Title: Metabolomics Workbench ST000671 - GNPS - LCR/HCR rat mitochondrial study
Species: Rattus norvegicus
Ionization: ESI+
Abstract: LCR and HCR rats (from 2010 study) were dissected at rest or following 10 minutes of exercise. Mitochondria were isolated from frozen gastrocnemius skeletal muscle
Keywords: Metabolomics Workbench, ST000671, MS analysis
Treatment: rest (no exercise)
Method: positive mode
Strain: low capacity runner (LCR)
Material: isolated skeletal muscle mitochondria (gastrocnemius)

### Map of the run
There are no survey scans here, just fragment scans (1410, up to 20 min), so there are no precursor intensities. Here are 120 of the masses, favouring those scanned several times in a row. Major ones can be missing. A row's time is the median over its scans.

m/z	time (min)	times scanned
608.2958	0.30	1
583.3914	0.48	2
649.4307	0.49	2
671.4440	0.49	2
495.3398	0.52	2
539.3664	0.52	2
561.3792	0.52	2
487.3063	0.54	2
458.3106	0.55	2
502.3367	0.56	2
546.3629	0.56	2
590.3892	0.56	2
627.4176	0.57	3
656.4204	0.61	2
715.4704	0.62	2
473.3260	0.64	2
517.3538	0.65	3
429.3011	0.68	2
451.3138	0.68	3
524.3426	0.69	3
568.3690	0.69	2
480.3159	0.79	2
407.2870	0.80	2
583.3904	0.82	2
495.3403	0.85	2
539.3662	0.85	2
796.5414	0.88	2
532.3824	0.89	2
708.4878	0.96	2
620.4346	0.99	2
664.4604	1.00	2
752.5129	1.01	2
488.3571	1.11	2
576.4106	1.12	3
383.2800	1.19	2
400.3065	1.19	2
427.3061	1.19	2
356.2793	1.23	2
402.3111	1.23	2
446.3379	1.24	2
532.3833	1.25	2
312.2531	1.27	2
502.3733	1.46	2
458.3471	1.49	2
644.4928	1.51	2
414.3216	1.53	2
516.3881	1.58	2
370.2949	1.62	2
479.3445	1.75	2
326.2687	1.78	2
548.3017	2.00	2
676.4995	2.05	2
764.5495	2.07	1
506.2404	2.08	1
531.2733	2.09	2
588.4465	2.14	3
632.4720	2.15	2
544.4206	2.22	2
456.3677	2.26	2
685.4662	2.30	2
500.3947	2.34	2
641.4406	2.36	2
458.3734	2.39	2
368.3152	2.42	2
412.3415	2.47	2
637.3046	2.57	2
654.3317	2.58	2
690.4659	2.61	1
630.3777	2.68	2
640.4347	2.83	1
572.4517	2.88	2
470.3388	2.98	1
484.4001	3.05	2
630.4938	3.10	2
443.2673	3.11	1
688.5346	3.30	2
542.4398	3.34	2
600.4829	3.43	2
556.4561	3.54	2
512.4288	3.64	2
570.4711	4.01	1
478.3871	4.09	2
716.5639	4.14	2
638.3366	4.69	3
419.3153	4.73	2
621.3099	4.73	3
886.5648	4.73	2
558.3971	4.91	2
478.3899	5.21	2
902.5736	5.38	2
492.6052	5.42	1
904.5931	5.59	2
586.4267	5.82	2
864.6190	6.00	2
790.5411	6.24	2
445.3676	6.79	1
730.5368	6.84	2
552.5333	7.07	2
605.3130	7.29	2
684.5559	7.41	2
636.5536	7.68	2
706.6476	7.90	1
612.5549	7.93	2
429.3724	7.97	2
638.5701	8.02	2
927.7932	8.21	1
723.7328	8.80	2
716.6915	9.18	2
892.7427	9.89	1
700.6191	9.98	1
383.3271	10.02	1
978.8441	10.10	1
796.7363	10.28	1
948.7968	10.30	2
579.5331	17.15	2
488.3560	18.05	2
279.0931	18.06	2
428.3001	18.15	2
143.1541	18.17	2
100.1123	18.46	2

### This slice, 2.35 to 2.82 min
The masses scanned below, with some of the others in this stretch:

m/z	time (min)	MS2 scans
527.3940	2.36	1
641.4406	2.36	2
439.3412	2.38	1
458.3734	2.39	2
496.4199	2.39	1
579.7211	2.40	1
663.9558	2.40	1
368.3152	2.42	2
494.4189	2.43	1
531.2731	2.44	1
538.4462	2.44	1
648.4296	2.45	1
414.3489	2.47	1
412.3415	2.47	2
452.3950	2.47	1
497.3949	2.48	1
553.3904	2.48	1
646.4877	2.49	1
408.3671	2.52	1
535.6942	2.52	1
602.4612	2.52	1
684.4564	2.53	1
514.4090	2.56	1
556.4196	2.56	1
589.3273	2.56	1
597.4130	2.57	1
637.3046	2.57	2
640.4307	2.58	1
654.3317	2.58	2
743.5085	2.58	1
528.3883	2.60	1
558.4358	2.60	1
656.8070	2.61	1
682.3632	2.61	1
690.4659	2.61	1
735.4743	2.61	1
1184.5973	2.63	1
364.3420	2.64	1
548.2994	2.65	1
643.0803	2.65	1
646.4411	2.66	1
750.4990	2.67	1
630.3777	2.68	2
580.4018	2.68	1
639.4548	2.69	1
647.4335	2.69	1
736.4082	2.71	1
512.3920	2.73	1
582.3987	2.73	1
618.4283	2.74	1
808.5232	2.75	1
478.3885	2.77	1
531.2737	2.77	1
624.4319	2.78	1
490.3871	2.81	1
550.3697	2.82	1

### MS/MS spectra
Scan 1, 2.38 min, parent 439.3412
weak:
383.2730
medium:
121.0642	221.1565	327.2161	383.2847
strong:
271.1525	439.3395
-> Tentative composition C26H47O5+. This scan alone may not settle the call.

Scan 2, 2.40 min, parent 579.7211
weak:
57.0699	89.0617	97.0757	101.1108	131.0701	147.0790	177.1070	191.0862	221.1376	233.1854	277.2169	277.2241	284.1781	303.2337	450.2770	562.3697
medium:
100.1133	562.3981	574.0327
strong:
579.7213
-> Fragments with one fitting formula: 97.0757 C5H9N2+, 57.0699 C4H9+.

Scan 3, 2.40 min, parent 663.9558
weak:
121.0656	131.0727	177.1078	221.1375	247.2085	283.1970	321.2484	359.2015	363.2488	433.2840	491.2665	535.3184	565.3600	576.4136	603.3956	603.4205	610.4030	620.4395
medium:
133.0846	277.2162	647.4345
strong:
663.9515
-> Fragments with one fitting formula: 121.0656 C8H9O+.

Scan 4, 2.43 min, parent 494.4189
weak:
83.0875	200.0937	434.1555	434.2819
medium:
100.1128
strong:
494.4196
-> Candidate ion formulas, none certain: C30H56NO4+, score 0.29. Fragments with one fitting formula: 100.1128 C6H14N+.

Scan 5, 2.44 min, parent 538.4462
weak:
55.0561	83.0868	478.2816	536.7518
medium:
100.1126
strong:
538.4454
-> Candidate ion formulas, none certain: C32H60NO5+, score 0.31. Fragments with one fitting formula: 100.1126 C6H14N+.

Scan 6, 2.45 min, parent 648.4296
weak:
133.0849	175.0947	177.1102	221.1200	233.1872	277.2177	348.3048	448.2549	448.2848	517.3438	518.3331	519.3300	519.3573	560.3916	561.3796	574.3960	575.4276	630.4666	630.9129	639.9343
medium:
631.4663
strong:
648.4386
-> Unknown.

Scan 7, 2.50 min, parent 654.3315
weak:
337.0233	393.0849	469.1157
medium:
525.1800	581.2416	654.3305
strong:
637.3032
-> Fragments: 637.3032 C33H51O8P2+, 581.2416 C29H43O8P2+, 525.1800 C25H35O8P2+. Tentative composition C33H54NO8P2+.
Candidates for C33H50O8P2 [M+NH4]+, with the chance of each:
  CC(C)(C)c1ccc(OP2(=O)OCC3(CO2)COP(=O)(Oc2ccc(C(C)(C)C)cc2C(C)(C)C)OC3)c(C(C)(C)C)c1 (0.43)
  other (0.57)

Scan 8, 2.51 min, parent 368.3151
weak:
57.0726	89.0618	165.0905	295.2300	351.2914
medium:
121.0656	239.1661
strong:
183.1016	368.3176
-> Peaks explained: 183.1016 C10H15O3+, 165.0905 C10H13O2+, 121.0656 C8H9O+. Likely formula C22H38O3 ([M+NH4]+, ion C22H42NO3+).

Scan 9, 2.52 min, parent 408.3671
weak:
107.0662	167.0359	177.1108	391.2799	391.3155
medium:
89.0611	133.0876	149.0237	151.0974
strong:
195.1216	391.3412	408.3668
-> Assigned product ions: 391.3412 C22H47O5+, 195.1216 C8H19O5+. [M+NH4]+ of C22H46O5; a weak lead is 2-[2-[2-(2-tetradecoxyethoxy)ethoxy]ethoxy]ethanol, CCCCCCCCCCCCCCOCCOCCOCCOCCO or something close to it. Class: Organooxygen compounds.

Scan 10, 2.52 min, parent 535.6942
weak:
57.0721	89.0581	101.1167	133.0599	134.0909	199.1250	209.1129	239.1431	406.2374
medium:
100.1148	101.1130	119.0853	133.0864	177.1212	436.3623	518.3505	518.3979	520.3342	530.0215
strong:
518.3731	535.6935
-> Fragments with one fitting formula: 133.0864 C6H13O3+, 119.0853 C9H11+. Commonly read as 133.0864 (polyethylene glycol unit), though other structures fit.

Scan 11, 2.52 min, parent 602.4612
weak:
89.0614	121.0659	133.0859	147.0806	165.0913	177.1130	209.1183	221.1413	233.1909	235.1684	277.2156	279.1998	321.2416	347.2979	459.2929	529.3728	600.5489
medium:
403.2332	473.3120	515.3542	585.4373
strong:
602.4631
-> Fragment formulas: 585.4373 C33H61O8+, 473.3120 C25H45O8+. Likely formula C33H60O8 ([M+NH4]+, ion C33H64NO8+). Class: Benzene and substituted derivatives.

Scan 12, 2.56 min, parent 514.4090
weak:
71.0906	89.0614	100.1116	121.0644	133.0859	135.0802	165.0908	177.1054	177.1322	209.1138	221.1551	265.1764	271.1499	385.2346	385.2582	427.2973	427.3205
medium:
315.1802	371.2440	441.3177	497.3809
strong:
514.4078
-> Assigned ions: 497.3809 C29H53O6+, 441.3177 C25H45O6+, 371.2440 C20H35O6+, 315.1802 C16H27O6+. Tentative composition C29H56NO6+.

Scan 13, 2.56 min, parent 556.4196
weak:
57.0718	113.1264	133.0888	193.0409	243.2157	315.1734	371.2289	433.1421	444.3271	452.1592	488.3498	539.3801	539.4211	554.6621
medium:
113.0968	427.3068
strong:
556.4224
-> Candidate ion formulas, none certain: C31H58NO7+, score 0.23. Fragments with one fitting formula: 113.0968 C7H13O+.

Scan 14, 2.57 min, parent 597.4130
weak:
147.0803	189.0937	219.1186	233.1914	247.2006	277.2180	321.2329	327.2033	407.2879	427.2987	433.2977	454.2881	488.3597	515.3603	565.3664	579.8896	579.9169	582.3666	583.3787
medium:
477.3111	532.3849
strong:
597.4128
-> Unassigned.

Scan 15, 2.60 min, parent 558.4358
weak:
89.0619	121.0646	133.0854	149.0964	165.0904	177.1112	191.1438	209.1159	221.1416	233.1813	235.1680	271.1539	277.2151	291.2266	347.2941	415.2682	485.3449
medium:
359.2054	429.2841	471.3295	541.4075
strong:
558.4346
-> Peaks explained: 541.4075 C31H57O7+, 471.3295 C26H47O7+, 429.2841 C23H41O7+, 359.2054 C18H31O7+. Likely formula C31H56O7 ([M+NH4]+, ion C31H60NO7+). Class: Benzene and substituted derivatives.

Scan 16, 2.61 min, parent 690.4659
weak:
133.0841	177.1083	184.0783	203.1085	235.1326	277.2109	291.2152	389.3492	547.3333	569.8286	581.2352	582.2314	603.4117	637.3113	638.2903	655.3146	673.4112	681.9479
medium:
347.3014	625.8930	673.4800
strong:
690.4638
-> Tentative composition C36H69NO9P+. This scan alone may not settle the call.

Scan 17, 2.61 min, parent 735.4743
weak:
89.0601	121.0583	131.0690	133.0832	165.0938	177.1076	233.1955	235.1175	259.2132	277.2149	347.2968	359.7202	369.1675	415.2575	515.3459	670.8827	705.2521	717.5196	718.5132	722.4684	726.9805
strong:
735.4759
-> Fragments with one fitting formula: 89.0601 C4H9O2+. Commonly read as 89.0601 (polyethylene glycol unit), though other structures fit.

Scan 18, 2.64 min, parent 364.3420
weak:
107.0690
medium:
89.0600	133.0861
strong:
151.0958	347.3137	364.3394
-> Peaks explained: 347.3137 C20H43O4+, 151.0958 C6H15O4+. [M+NH4]+ of C20H42O4; probably 2-[2-(2-tetradecoxyethoxy)ethoxy]ethanol, CCCCCCCCCCCCCCOCCOCCOCCO or a near isomer. Class: Organooxygen compounds.

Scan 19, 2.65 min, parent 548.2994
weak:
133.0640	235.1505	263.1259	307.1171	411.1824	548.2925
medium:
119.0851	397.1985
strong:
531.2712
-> Fragments: 531.2712 C33H39O6+, 411.1824 C24H27O6+, 397.1985 C24H29O5+, 263.1259 C15H19O4+, 133.0640 C9H9O+, 119.0851 C9H11+. Likely formula C33H38O6 ([M+NH4]+, ion C33H42NO6+).

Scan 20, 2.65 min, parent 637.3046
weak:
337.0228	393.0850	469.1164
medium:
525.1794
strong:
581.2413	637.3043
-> Tentative composition C33H51O8P2+. Another ion of the same compound would help confirm this.

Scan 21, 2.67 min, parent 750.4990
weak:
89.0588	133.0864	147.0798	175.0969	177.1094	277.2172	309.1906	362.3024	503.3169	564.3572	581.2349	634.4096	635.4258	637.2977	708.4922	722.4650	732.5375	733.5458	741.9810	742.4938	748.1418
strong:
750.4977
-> Neutral losses: C2H2O to 708.4922. Fragments with one fitting formula: 133.0864 C6H13O3+, 89.0588 C4H9O2+. Commonly read as 133.0864 (polyethylene glycol unit), 89.0588 (polyethylene glycol unit), though other structures fit.

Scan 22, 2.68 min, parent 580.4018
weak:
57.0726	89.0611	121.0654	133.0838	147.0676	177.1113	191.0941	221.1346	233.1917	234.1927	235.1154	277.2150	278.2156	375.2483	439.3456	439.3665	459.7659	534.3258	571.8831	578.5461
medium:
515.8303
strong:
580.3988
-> Fragments with one fitting formula: 121.0654 C8H9O+.

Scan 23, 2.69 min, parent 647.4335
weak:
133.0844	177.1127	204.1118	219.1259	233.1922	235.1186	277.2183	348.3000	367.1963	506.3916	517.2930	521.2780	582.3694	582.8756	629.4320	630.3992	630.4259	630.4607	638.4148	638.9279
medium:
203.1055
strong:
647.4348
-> Unassigned.

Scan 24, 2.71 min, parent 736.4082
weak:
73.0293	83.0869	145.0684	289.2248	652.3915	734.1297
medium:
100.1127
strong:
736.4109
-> Fragments with one fitting formula: 100.1127 C6H14N+, 73.0293 C3H5O2+.

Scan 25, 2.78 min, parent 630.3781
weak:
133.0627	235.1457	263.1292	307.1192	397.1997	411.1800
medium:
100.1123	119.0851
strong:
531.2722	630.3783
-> Fragments with one fitting formula: 119.0851 C9H11+, 100.1123 C6H14N+.

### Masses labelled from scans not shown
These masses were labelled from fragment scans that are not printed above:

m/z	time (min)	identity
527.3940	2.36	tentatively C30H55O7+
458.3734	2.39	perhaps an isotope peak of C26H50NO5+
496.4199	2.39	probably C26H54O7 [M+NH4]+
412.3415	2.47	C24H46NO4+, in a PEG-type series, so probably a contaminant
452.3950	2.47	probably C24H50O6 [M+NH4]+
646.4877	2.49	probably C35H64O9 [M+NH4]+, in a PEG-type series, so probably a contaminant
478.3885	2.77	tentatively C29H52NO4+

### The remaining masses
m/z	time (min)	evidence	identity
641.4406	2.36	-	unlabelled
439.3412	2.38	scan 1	tentatively C26H47O5+
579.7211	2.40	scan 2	unlabelled
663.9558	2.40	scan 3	unlabelled
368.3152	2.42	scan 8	probably C22H38O3 [M+NH4]+, in a PEG-type series, so probably a contaminant
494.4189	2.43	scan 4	unlabelled
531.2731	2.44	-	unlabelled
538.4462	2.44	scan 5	unlabelled
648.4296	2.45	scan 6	unlabelled
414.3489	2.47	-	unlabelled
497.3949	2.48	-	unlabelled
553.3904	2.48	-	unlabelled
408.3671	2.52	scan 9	tentatively 2-[2-[2-(2-tetradecoxyethoxy)ethoxy]ethoxy]ethanol or an isomer, C22H46O5 [M+NH4]+, usually a lab contaminant
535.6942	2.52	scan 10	unlabelled
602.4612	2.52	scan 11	probably C33H60O8 [M+NH4]+, in a PEG-type series, so probably a contaminant
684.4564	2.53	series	probably an ethoxylated polymer, one of a series 44.026 Da apart in neutral mass
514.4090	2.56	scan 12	tentatively C29H56NO6+, in a PEG-type series, so probably a contaminant
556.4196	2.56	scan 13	unlabelled
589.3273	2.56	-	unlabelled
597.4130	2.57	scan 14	unlabelled
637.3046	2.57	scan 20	tentatively C33H51O8P2+
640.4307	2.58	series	probably an ethoxylated polymer, one of a series 44.026 Da apart in neutral mass
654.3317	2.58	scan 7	tentatively C33H54NO8P2+
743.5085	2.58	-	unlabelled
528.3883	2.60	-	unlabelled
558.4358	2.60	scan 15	probably C31H56O7 [M+NH4]+, in a PEG-type series, so probably a contaminant
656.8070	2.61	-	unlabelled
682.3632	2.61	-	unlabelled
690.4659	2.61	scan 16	tentatively C36H69NO9P+
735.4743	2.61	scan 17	unlabelled
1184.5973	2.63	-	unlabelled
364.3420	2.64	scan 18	likely 2-[2-(2-tetradecoxyethoxy)ethoxy]ethanol or an isomer, C20H42O4 [M+NH4]+, usually a lab contaminant
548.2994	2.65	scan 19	probably C33H38O6 [M+NH4]+
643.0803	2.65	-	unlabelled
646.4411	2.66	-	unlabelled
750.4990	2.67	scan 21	unlabelled
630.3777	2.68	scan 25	unlabelled
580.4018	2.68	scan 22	unlabelled
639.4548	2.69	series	probably an ethoxylated polymer, one of a series 44.026 Da apart in neutral mass
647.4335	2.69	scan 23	unlabelled
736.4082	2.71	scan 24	unlabelled
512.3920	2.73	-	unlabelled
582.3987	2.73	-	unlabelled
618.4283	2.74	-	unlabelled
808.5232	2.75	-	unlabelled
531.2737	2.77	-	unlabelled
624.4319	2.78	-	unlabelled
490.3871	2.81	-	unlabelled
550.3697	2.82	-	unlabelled